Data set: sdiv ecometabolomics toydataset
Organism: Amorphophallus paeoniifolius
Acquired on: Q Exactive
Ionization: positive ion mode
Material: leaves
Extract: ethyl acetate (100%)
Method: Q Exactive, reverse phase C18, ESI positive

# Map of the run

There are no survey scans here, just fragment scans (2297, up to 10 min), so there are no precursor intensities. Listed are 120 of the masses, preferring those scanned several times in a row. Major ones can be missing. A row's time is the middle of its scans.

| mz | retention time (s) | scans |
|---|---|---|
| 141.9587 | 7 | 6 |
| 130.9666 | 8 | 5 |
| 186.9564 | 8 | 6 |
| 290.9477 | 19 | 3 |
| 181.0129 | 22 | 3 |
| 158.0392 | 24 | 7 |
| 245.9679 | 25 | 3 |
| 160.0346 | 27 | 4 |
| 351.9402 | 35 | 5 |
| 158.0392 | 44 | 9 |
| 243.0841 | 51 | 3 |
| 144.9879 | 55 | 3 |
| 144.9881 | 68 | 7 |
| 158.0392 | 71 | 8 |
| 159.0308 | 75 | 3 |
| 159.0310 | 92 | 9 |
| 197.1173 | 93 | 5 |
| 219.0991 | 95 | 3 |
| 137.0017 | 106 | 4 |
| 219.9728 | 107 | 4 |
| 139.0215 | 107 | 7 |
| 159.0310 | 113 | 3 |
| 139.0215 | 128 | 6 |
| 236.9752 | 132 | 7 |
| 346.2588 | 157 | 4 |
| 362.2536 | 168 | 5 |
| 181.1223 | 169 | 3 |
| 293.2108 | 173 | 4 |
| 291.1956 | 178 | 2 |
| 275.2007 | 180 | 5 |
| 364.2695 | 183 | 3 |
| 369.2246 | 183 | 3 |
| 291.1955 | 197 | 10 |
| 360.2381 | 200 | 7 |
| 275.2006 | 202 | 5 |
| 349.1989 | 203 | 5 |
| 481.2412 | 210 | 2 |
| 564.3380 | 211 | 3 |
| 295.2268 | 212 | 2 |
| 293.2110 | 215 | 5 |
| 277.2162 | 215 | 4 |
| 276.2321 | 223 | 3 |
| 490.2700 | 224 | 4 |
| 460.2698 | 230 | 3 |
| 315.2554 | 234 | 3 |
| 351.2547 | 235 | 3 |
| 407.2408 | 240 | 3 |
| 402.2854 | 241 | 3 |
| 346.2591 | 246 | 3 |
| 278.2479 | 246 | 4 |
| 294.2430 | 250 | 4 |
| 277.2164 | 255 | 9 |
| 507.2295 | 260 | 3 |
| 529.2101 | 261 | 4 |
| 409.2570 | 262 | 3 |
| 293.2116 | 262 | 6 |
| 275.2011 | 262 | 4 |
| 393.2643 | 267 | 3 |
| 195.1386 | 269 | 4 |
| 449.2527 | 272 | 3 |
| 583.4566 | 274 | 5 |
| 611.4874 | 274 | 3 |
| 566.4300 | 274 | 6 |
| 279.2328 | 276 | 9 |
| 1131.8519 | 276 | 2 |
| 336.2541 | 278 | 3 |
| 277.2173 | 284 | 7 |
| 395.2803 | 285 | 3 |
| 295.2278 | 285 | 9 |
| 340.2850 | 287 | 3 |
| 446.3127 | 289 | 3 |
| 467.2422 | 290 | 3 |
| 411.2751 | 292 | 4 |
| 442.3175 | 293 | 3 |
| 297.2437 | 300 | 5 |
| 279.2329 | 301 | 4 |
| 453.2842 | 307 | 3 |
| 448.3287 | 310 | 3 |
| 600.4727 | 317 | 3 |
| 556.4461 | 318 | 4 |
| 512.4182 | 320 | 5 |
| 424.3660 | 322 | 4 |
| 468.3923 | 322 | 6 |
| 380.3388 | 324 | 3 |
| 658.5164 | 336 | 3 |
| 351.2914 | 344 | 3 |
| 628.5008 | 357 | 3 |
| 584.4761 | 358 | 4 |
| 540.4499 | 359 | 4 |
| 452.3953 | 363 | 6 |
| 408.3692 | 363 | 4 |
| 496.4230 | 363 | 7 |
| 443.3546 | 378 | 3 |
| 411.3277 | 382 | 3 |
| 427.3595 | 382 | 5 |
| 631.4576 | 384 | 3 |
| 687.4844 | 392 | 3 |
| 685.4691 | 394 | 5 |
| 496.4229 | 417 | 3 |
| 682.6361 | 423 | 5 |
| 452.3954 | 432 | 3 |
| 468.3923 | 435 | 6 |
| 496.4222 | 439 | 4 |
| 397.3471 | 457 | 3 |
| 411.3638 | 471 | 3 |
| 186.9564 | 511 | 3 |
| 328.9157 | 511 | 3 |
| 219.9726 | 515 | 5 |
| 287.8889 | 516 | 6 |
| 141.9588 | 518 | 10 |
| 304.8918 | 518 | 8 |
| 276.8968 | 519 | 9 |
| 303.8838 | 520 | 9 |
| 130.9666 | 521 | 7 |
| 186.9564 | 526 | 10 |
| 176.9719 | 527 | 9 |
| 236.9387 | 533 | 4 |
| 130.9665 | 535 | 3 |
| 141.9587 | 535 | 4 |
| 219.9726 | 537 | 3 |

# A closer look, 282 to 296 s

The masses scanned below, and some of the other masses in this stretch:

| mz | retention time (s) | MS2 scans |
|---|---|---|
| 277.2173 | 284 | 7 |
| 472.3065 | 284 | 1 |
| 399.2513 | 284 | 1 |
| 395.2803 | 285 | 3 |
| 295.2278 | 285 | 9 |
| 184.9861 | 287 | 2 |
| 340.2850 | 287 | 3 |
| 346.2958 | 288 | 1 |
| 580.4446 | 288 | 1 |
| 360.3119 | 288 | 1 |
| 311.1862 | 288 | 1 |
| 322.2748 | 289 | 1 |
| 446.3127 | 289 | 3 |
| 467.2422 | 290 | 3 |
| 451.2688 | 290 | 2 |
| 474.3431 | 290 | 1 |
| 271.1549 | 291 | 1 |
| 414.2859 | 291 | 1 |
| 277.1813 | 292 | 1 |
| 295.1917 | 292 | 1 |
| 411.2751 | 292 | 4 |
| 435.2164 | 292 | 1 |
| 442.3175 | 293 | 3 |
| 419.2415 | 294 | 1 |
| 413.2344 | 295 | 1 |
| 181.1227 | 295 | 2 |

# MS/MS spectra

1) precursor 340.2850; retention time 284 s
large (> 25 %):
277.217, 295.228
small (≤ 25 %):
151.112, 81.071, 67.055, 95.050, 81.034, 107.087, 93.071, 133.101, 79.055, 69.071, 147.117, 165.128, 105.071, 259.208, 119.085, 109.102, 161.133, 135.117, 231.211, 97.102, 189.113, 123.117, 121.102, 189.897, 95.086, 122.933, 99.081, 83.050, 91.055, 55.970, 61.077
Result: The ion is C20H38NO3+.
Candidates for C20H34O3 [M+NH4]+, with the chance of each:
- 11-(5-pentylfuran-2-yl)undecanoic acid, CCCCCc1ccc(CCCCCCCCCCC(=O)O)o1 (0.38)
- CCCc1oc(CCCCCCCCCCC(=O)O)c(C)c1C (0.05)
- ethyl 9-(5-pentylfuran-2-yl)nonanoate, CCCCCc1ccc(CCCCCCCCC(=O)OCC)o1 (0.04)
- something else (0.53)
Peak assignments:
- m/z 295.228 C18H31O3+ loss of C2H7N
- m/z 277.217 C18H29O2+
- m/z 151.112 C10H15O+
- m/z 107.087 C8H11+
- m/z 95.050 C6H7O+
- m/z 93.071 C7H9+
- m/z 81.071 C6H9+
- m/z 81.034 C5H5O+
- m/z 67.055 C5H7+

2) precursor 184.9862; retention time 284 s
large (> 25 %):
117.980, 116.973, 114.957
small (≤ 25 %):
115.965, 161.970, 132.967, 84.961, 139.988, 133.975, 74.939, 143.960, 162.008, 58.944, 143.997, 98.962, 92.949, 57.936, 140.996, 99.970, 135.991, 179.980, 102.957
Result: Reads as inorganic or metal-containing ion.

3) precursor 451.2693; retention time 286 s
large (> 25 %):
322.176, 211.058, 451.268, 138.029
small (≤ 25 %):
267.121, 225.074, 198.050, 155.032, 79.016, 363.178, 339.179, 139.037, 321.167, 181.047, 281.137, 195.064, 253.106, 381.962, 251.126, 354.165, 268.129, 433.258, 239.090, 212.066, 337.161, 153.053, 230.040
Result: Ion C23H40NaO7+, likely [M+Na]+ of C23H40O7; structure open. Another ion of the same compound would help confirm this.
Peak assignments:
- m/z 451.268 C23H40NaO7+ (precursor)
- m/z 363.178 C18H28NaO6+ loss of C5H12O
- m/z 321.167 C16H26NaO5+
- m/z 267.121 C12H20NaO5+
- m/z 225.074 C9H14NaO5+
- m/z 211.058 C8H12NaO5+
- m/z 155.032 C5H8NaO4+
- m/z 139.037 C5H8NaO3+
- m/z 79.016 C3H4NaO+

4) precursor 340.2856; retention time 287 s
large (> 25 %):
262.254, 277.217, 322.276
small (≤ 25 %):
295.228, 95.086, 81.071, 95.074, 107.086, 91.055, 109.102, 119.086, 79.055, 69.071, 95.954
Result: A weak lead: Cer 20:2;O2, C20H37NO3, [M+H]+.
Peak assignments:
- m/z 322.276 C20H36NO2+ loss of H2O
- m/z 295.228 C18H31O3+ loss of C2H7N
- m/z 277.217 C18H29O2+
- m/z 262.254 C18H32N+ loss of C2H6O3
- m/z 119.086 C9H11+
- m/z 109.102 C8H13+
- m/z 107.086 C8H11+
- m/z 95.086 C7H11+
- m/z 91.055 C7H7+
- m/z 81.071 C6H9+
- m/z 79.055 C6H7+
- m/z 69.071 C5H9+

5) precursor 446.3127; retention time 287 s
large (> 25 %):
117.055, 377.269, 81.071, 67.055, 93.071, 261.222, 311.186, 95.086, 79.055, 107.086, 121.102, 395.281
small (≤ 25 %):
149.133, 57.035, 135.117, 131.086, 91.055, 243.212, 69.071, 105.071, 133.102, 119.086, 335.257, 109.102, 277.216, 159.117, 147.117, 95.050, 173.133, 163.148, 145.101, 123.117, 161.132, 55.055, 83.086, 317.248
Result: Appears at about the same time as scan 3, and together they fit one molecule, C23H40O7, as [M+Na]+ there and [M+NH4]+ here. So this ion is probably C23H44NO7+.
Peak assignments:
- m/z 335.257 C21H35O3+
- m/z 317.248 C21H33O2+
- m/z 243.212 C18H27+
- m/z 173.133 C13H17+
- m/z 163.148 C12H19+
- m/z 161.132 C12H17+
- m/z 159.117 C12H15+
- m/z 149.133 C11H17+
- m/z 147.117 C11H15+
- m/z 145.101 C11H13+
- m/z 135.117 C10H15+
- m/z 133.102 C10H13+
- m/z 131.086 C10H11+
- m/z 123.117 C9H15+
- m/z 121.102 C9H13+
- m/z 119.086 C9H11+
- m/z 117.055 C5H9O3+
- m/z 109.102 C8H13+
- m/z 107.086 C8H11+
- m/z 105.071 C8H9+
- m/z 95.086 C7H11+
- m/z 95.050 C6H7O+
- m/z 93.071 C7H9+
- m/z 91.055 C7H7+
- m/z 83.086 C6H11+
- m/z 81.071 C6H9+
- m/z 79.055 C6H7+
- m/z 69.071 C5H9+
- m/z 67.055 C5H7+
- m/z 57.035 C3H5O+
- m/z 55.055 C4H7+

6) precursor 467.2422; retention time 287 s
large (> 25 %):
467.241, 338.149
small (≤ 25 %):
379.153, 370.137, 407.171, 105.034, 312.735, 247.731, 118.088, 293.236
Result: Elutes with scan 3, and the two masses fit one molecule, C23H40O7, as [M+Na]+ there and [M+K]+ here. So this ion is probably C23H40KO7+.
Peak assignments:
- m/z 467.241 C23H40KO7+ (precursor)
- m/z 379.153 C18H28KO6+ loss of C5H12O
- m/z 105.034 C7H5O+

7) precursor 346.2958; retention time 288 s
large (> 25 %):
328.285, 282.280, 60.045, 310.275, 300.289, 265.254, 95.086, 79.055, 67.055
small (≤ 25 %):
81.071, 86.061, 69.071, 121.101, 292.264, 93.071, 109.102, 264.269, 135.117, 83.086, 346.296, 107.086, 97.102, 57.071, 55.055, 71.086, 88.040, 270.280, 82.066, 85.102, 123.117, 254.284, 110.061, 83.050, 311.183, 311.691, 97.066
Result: [M+H]+ of C19H39NO4; a weak lead is N-[(2S,3S,4R)-1,3,4-trihydroxyoctadecan-2-yl]formamide, CCCCCCCCCCCCCCC(O)C(O)C(CO)NC=O or something close to it.
Candidates for C19H39NO4 [M+H]+, with the chance of each:
- N-[(2S,3S,4R)-1,3,4-trihydroxyoctadecan-2-yl]formamide, CCCCCCCCCCCCCCC(O)C(O)C(CO)NC=O (0.11)
- something else (0.89)
Peak assignments:
- m/z 346.296 C19H40NO4+ (precursor)
- m/z 328.285 C19H38NO3+ loss of H2O
- m/z 310.275 C19H36NO2+ loss of 2 H2O
- m/z 300.289 C18H38NO2+ loss of CH2O2
- m/z 292.264 C19H34NO+ loss of 3 H2O
- m/z 282.280 C18H36NO+ loss of CH2O2 + H2O
- m/z 270.280 C17H36NO+ loss of C2H4O3
- m/z 265.254 C18H33O+
- m/z 264.269 C18H34N+
- m/z 254.284 C17H36N+ loss of C2H4O4
- m/z 135.117 C10H15+
- m/z 123.117 C9H15+
- m/z 121.101 C9H13+
- m/z 110.061 C6H8NO+
- m/z 109.102 C8H13+
- m/z 107.086 C8H11+
- m/z 97.102 C7H13+
- m/z 95.086 C7H11+
- m/z 93.071 C7H9+
- m/z 88.040 C3H6NO2+
- m/z 86.061 C4H8NO+
- m/z 85.102 C6H13+
- m/z 83.086 C6H11+
- m/z 83.050 C5H7O+
- m/z 82.066 C5H8N+
- m/z 81.071 C6H9+
- m/z 79.055 C6H7+
- m/z 71.086 C5H11+
- m/z 69.071 C5H9+
- m/z 67.055 C5H7+
- m/z 60.045 C2H6NO+
- m/z 57.071 C4H9+
- m/z 55.055 C4H7+

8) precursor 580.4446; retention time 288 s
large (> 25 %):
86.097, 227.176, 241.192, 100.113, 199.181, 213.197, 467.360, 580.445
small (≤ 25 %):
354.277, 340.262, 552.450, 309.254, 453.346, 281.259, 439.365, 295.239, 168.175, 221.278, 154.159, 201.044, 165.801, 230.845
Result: Ion formula probably C31H58N5O5+.
Candidates for C31H57N5O5 [M+H]+, with the chance of each:
- CC(C)CC1NC(=O)C(CC(C)C)N(C)C(=O)C(CC(C)C)NC(=O)C(CC(C)C)N(C)C(=O)C(C(C)C)NC1=O (0.12)
- something else (0.88)
Peak assignments:
- m/z 580.445 C31H58N5O5+ (precursor)
- m/z 552.450 C30H58N5O4+ loss of CO
- m/z 354.277 C19H36N3O3+
- m/z 340.262 C18H34N3O3+
- m/z 309.254 C18H33N2O2+
- m/z 281.259 C17H33N2O+
- m/z 241.192 C13H25N2O2+
- m/z 227.176 C12H23N2O2+
- m/z 213.197 C12H25N2O+
- m/z 199.181 C11H23N2O+
- m/z 100.113 C6H14N+
- m/z 86.097 C5H12N+

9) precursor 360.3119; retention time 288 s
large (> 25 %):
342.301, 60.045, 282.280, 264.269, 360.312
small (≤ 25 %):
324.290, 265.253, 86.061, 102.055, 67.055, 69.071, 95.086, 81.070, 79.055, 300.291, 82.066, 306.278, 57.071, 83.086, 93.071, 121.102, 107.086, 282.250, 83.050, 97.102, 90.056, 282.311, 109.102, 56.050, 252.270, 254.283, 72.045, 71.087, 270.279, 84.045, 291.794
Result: C20H41NO4, seen as [M+H]+: Cer 20:0;O3. Compound class: ceramide.
Peak assignments:
- m/z 360.312 C20H42NO4+ (precursor)
- m/z 342.301 C20H40NO3+ loss of H2O
- m/z 324.290 C20H38NO2+ loss of 2 H2O
- m/z 306.278 C20H36NO+ loss of 3 H2O
- m/z 300.291 C18H38NO2+ loss of C2H4O2
- m/z 282.280 C18H36NO+ loss of C2H6O3
- m/z 270.279 C17H36NO+ loss of C3H6O3
- m/z 265.253 C18H33O+
- m/z 264.269 C18H34N+
- m/z 254.283 C17H36N+
- m/z 252.270 C17H34N+
- m/z 121.102 C9H13+
- m/z 109.102 C8H13+
- m/z 107.086 C8H11+
- m/z 102.055 C4H8NO2+
- m/z 97.102 C7H13+
- m/z 95.086 C7H11+
- m/z 93.071 C7H9+
- m/z 86.061 C4H8NO+
- m/z 84.045 C4H6NO+
- m/z 83.086 C6H11+
- m/z 83.050 C5H7O+
- m/z 82.066 C5H8N+
- m/z 81.070 C6H9+
- m/z 79.055 C6H7+
- m/z 72.045 C3H6NO+
- m/z 71.087 C5H11+
- m/z 69.071 C5H9+
- m/z 67.055 C5H7+
- m/z 60.045 C2H6NO+
- m/z 57.071 C4H9+
- m/z 56.050 C3H6N+

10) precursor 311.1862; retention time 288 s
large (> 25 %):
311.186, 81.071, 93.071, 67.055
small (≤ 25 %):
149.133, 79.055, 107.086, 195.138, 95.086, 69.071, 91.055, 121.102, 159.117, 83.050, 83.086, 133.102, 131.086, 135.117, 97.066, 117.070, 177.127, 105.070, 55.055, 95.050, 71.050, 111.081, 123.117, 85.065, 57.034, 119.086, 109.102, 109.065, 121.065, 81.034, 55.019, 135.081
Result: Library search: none. Tentative formulas, best first: C17H27O5+ 0.67. If C17H27O5+: fragment formulas: 195.138 C12H19O2+, 177.127 C12H17O+, 159.117 C12H15+, 149.133 C11H17+, 135.117 C10H15+, 133.102 C10H13+, 131.086 C10H11+, 123.117 C9H15+, 121.102 C9H13+, 119.086 C9H11+, 117.070 C9H9+, 111.081 C7H11O+, 109.102 C8H13+, 107.086 C8H11+, 105.070 C8H9+, 97.066 C6H9O+, 95.086 C7H11+, 95.050 C6H7O+, 93.071 C7H9+, 91.055 C7H7+, 85.065 C5H9O+, 83.086 C6H11+, 83.050 C5H7O+, 81.071 C6H9+, 79.055 C6H7+, 71.050 C4H7O+, 69.071 C5H9+, 67.055 C5H7+, 57.034 C3H5O+, 55.055 C4H7+. Losses from the precursor: C6H10O5 to 149.133.

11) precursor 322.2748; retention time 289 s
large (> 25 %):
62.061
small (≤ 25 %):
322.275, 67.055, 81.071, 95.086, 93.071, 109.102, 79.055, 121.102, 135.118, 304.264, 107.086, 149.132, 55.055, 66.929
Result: The ion is C20H36NO2+. Class: Organonitrogen compounds.
Peak assignments:
- m/z 322.275 C20H36NO2+ (precursor)
- m/z 109.102 C8H13+
- m/z 95.086 C7H11+
- m/z 93.071 C7H9+
- m/z 81.071 C6H9+
- m/z 79.055 C6H7+
- m/z 67.055 C5H7+
- m/z 62.061 C2H8NO+

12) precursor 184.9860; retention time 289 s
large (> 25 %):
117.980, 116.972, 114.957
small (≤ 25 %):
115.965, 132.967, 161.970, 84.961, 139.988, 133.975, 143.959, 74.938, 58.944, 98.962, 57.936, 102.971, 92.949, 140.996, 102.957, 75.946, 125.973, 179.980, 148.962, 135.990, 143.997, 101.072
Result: Reads as inorganic or metal-containing ion.

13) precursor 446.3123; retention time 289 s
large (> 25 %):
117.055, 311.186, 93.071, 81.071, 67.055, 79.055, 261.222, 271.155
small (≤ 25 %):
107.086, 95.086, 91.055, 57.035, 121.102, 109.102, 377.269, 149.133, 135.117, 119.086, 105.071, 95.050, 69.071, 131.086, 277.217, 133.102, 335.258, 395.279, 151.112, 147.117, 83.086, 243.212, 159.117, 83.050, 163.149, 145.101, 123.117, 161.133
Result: Appears at about the same time as scan 3, and the two masses fit one molecule, C23H40O7, as [M+Na]+ there and [M+NH4]+ here. So this ion is probably C23H44NO7+.
Peak assignments:
- m/z 335.258 C21H35O3+
- m/z 271.155 C14H23O5+
- m/z 243.212 C18H27+
- m/z 163.149 C12H19+
- m/z 161.133 C12H17+
- m/z 159.117 C12H15+
- m/z 151.112 C10H15O+
- m/z 149.133 C11H17+
- m/z 147.117 C11H15+
- m/z 145.101 C11H13+
- m/z 135.117 C10H15+
- m/z 133.102 C10H13+
- m/z 131.086 C10H11+
- m/z 123.117 C9H15+
- m/z 121.102 C9H13+
- m/z 119.086 C9H11+
- m/z 117.055 C5H9O3+
- m/z 109.102 C8H13+
- m/z 107.086 C8H11+
- m/z 105.071 C8H9+
- m/z 95.086 C7H11+
- m/z 95.050 C6H7O+
- m/z 93.071 C7H9+
- m/z 91.055 C7H7+
- m/z 83.086 C6H11+
- m/z 83.050 C5H7O+
- m/z 81.071 C6H9+
- m/z 79.055 C6H7+
- m/z 69.071 C5H9+
- m/z 67.055 C5H7+
- m/z 57.035 C3H5O+

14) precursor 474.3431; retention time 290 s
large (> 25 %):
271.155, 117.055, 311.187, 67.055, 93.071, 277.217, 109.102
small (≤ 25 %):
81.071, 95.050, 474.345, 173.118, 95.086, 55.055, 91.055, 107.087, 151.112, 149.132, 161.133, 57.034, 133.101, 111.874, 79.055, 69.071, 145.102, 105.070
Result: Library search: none. No formula scored well. Low-mass fragments fit 145.102 C11H13+, 109.102 C8H13+, 107.087 C8H11+, 95.086 C7H11+, 93.071 C7H9+, 91.055 C7H7+, 81.071 C6H9+, 79.055 C6H7+, 69.071 C5H9+, 67.055 C5H7+, 57.034 C3H5O+, 55.055 C4H7+.

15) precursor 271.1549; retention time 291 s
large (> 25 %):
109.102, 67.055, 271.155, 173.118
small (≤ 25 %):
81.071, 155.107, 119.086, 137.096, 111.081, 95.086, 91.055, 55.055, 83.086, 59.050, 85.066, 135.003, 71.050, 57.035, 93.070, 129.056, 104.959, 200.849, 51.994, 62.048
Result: Ion C14H23O5+, likely [M+H]+ of C14H22O5; structure open. Class: Fatty Acyls.
Peak assignments:
- m/z 271.155 C14H23O5+ (precursor)
- m/z 173.118 C9H17O3+ loss of C5H6O2
- m/z 155.107 C9H15O2+
- m/z 137.096 C9H13O+
- m/z 119.086 C9H11+
- m/z 111.081 C7H11O+
- m/z 109.102 C8H13+
- m/z 95.086 C7H11+
- m/z 91.055 C7H7+
- m/z 83.086 C6H11+
- m/z 81.071 C6H9+
- m/z 67.055 C5H7+
- m/z 55.055 C4H7+

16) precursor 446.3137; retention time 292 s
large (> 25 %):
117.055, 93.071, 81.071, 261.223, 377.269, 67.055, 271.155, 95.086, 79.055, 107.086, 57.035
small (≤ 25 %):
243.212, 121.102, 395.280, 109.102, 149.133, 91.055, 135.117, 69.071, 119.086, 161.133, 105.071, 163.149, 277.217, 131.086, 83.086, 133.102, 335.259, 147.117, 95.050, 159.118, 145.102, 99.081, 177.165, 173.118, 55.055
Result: Elutes with scan 3, and together they fit one molecule, C23H40O7, as [M+Na]+ there and [M+NH4]+ here. The ion is then C23H44NO7+.
Peak assignments:
- m/z 335.259 C21H35O3+
- m/z 271.155 C14H23O5+
- m/z 243.212 C18H27+
- m/z 177.165 C13H21+
- m/z 173.118 C9H17O3+
- m/z 163.149 C12H19+
- m/z 161.133 C12H17+
- m/z 159.118 C12H15+
- m/z 149.133 C11H17+
- m/z 147.117 C11H15+
- m/z 145.102 C11H13+
- m/z 135.117 C10H15+
- m/z 133.102 C10H13+
- m/z 131.086 C10H11+
- m/z 121.102 C9H13+
- m/z 119.086 C9H11+
- m/z 117.055 C5H9O3+
- m/z 109.102 C8H13+
- m/z 107.086 C8H11+
- m/z 105.071 C8H9+
- m/z 99.081 C6H11O+
- m/z 95.086 C7H11+
- m/z 95.050 C6H7O+
- m/z 93.071 C7H9+
- m/z 91.055 C7H7+
- m/z 83.086 C6H11+
- m/z 81.071 C6H9+
- m/z 79.055 C6H7+
- m/z 69.071 C5H9+
- m/z 67.055 C5H7+
- m/z 57.035 C3H5O+
- m/z 55.055 C4H7+

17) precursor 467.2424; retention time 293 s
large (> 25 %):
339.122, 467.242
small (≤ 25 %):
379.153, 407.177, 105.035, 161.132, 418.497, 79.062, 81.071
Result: Elutes with scan 3, and together they fit one molecule, C23H40O7, as [M+Na]+ there and [M+K]+ here. So this ion is probably C23H40KO7+.
Peak assignments:
- m/z 467.242 C23H40KO7+ (precursor)
- m/z 379.153 C18H28KO6+ loss of C5H12O
- m/z 339.122 C15H24KO6+

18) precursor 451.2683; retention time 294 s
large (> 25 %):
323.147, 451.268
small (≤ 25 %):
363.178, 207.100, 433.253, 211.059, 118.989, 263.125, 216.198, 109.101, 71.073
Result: Ion C23H40NaO7+, likely [M+Na]+ of C23H40O7; structure open. Another ion of the same compound would help confirm this.
Peak assignments:
- m/z 451.268 C23H40NaO7+ (precursor)
- m/z 363.178 C18H28NaO6+ loss of C5H12O
- m/z 323.147 C15H24NaO6+
- m/z 207.100 C10H16NaO3+

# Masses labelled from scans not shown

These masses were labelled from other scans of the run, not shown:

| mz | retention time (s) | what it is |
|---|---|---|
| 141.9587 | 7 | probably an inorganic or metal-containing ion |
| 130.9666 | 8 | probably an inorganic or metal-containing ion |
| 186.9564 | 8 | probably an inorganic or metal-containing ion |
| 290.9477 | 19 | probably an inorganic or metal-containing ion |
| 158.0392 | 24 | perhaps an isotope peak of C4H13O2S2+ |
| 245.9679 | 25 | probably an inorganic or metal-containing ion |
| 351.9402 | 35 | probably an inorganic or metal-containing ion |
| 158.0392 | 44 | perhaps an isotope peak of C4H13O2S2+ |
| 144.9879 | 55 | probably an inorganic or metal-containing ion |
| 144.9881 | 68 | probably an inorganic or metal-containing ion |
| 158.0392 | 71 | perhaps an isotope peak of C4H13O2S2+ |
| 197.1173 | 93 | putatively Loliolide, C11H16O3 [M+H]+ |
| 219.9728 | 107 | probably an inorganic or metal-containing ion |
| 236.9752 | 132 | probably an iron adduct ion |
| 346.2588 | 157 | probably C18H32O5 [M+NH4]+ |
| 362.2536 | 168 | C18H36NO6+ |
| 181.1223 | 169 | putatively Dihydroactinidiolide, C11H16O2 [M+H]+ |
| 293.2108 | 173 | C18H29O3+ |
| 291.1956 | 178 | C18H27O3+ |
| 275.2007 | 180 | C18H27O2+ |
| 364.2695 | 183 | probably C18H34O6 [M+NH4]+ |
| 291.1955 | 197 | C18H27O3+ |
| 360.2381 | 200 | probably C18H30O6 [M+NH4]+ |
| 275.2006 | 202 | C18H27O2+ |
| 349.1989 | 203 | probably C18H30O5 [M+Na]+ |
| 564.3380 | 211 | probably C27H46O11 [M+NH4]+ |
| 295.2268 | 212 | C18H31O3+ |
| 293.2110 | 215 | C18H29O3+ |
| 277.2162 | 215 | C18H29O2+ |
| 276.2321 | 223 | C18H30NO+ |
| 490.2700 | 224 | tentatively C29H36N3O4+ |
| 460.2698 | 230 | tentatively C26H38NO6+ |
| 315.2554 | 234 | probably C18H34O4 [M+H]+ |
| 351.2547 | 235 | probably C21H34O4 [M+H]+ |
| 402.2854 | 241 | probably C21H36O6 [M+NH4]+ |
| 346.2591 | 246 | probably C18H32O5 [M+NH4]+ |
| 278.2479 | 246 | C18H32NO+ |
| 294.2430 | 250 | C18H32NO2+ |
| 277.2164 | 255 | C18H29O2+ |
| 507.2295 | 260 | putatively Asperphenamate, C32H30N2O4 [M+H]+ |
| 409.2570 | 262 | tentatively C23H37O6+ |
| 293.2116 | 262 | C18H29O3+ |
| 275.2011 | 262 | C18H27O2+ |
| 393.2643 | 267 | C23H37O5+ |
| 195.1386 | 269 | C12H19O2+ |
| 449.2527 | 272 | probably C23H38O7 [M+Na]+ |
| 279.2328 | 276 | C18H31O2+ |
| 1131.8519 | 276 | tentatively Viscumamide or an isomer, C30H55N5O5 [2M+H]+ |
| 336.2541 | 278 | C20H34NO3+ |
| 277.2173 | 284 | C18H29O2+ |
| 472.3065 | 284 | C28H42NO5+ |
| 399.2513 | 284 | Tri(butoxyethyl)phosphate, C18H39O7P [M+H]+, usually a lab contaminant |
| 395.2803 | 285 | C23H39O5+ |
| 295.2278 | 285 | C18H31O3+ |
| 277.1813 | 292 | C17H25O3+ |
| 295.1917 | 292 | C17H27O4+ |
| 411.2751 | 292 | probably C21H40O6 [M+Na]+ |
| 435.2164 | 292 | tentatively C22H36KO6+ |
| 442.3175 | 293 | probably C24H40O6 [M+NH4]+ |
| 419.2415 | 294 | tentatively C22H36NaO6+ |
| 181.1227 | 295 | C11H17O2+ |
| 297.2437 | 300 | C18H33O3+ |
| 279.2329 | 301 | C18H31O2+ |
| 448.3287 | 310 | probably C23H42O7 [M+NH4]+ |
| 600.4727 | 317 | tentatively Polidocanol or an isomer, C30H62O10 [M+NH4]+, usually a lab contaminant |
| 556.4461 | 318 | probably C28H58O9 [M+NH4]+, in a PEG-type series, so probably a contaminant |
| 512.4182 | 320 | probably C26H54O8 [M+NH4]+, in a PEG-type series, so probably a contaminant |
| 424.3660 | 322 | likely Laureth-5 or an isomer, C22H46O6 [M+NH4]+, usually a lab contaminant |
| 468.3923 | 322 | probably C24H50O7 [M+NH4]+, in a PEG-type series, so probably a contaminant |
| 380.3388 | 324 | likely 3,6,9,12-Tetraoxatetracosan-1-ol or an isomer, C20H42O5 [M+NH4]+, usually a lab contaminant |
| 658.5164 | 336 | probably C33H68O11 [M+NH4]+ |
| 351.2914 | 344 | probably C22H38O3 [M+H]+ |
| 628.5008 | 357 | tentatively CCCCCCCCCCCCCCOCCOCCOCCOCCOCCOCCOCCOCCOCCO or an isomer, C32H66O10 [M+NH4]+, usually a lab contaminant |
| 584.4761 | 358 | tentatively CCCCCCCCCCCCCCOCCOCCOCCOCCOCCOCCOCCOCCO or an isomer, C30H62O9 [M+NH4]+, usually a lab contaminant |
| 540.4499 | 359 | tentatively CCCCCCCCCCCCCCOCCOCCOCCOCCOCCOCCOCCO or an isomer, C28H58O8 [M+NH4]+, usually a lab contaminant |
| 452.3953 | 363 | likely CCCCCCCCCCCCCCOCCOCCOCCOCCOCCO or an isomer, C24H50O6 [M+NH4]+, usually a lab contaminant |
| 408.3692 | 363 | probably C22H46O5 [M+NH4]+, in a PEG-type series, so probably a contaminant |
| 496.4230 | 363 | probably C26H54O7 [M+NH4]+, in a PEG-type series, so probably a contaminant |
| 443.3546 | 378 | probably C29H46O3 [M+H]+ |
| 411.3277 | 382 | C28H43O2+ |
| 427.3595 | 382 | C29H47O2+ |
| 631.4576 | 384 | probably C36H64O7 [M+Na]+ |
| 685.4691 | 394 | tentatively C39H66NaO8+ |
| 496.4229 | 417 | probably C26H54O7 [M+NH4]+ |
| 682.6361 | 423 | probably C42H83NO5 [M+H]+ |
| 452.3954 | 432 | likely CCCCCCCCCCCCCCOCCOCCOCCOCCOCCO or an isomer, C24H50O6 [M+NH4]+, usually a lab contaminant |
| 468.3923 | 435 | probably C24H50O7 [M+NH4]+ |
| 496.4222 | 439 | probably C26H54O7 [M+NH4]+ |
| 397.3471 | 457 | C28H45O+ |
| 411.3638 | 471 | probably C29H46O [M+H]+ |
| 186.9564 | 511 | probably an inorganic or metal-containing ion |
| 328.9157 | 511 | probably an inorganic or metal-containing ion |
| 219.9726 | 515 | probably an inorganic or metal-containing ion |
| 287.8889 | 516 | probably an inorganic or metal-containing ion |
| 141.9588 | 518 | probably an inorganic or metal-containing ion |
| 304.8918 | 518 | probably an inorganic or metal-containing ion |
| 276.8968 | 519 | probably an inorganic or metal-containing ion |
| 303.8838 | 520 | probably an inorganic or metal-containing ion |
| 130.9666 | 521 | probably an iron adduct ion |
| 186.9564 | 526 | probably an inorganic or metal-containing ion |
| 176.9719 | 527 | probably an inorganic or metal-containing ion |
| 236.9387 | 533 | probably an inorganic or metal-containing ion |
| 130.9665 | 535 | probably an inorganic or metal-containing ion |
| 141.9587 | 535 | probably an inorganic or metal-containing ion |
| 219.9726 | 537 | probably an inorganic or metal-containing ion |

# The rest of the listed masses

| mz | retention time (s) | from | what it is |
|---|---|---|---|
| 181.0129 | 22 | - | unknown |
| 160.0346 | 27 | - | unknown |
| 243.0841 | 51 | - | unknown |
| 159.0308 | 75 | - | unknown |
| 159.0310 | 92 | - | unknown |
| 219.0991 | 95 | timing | probably [M+Na]+ of the molecule that gives 197.1173 (putatively Loliolide) |
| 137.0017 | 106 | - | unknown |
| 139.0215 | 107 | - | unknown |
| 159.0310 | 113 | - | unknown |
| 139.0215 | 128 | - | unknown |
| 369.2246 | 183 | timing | probably [M+Na]+ of the molecule that gives 364.2695 (C18H34O6) |
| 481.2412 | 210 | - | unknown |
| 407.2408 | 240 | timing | probably [M+Na]+ of the molecule that gives 402.2854 (C21H36O6) |
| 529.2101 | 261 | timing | probably [M+Na]+ of the molecule that gives 507.2295 (putatively Asperphenamate) |
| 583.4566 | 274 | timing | probably [M+NH4]+ of the molecule that gives 1131.8519 (tentatively Viscumamide or an isomer) |
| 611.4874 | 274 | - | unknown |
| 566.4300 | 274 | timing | probably [M+H]+ of the molecule that gives 1131.8519 (tentatively Viscumamide or an isomer) |
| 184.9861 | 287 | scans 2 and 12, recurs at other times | probably an inorganic or metal-containing ion (perhaps background, or a peak's tail) |
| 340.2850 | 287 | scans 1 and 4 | tentatively Cer 20:2;O2, C20H37NO3 [M+H]+ |
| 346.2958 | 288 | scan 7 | tentatively N-[(2S,3S,4R)-1,3,4-trihydroxyoctadecan-2-yl]formamide or an isomer, C19H39NO4 [M+H]+ |
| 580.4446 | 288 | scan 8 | tentatively C31H58N5O5+ |
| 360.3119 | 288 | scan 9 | putatively Cer 20:0;O3, C20H41NO4 [M+H]+ |
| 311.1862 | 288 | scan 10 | unknown |
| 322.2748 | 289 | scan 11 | C20H36NO2+ |
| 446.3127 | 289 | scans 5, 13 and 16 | probably C23H40O7 [M+NH4]+ |
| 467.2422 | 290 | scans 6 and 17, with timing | probably [M+K]+ of the molecule that gives 446.3127 (C23H40O7) |
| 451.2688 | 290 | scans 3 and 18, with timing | probably [M+Na]+ of the molecule that gives 446.3127 (C23H40O7) |
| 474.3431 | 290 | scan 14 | unknown |
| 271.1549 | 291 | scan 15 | probably C14H22O5 [M+H]+ |
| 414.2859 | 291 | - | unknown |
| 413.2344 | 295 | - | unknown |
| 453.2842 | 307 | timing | probably [M+Na]+ of the molecule that gives 448.3287 (C23H42O7) |
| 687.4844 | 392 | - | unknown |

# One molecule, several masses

- At 93 s, 2 masses probably come from one molecule, putatively Loliolide (C11H16O3): 197.1173 [M+H]+ and 219.0991 [M+Na]+.
- At 183 s, 2 masses probably come from one molecule, C18H34O6: 364.2695 [M+NH4]+ and 369.2246 [M+Na]+.
- At 241 s, 2 masses probably come from one molecule, C21H36O6: 402.2854 [M+NH4]+ and 407.2408 [M+Na]+.
- At 260 s, 2 masses probably come from one molecule, putatively Asperphenamate (C32H30N2O4): 507.2295 [M+H]+ and 529.2101 [M+Na]+.
- At 276 s, 3 masses probably come from one molecule, tentatively Viscumamide or an isomer (C30H55N5O5): 1131.8519 [2M+H]+, 566.4300 [M+H]+ and 583.4566 [M+NH4]+.
- At 289 s, 3 masses probably come from one molecule, C23H40O7: 446.3127 [M+NH4]+, 451.2688 [M+Na]+ and 467.2422 [M+K]+.
- At 310 s, 2 masses probably come from one molecule, C23H42O7: 448.3287 [M+NH4]+ and 453.2842 [M+Na]+.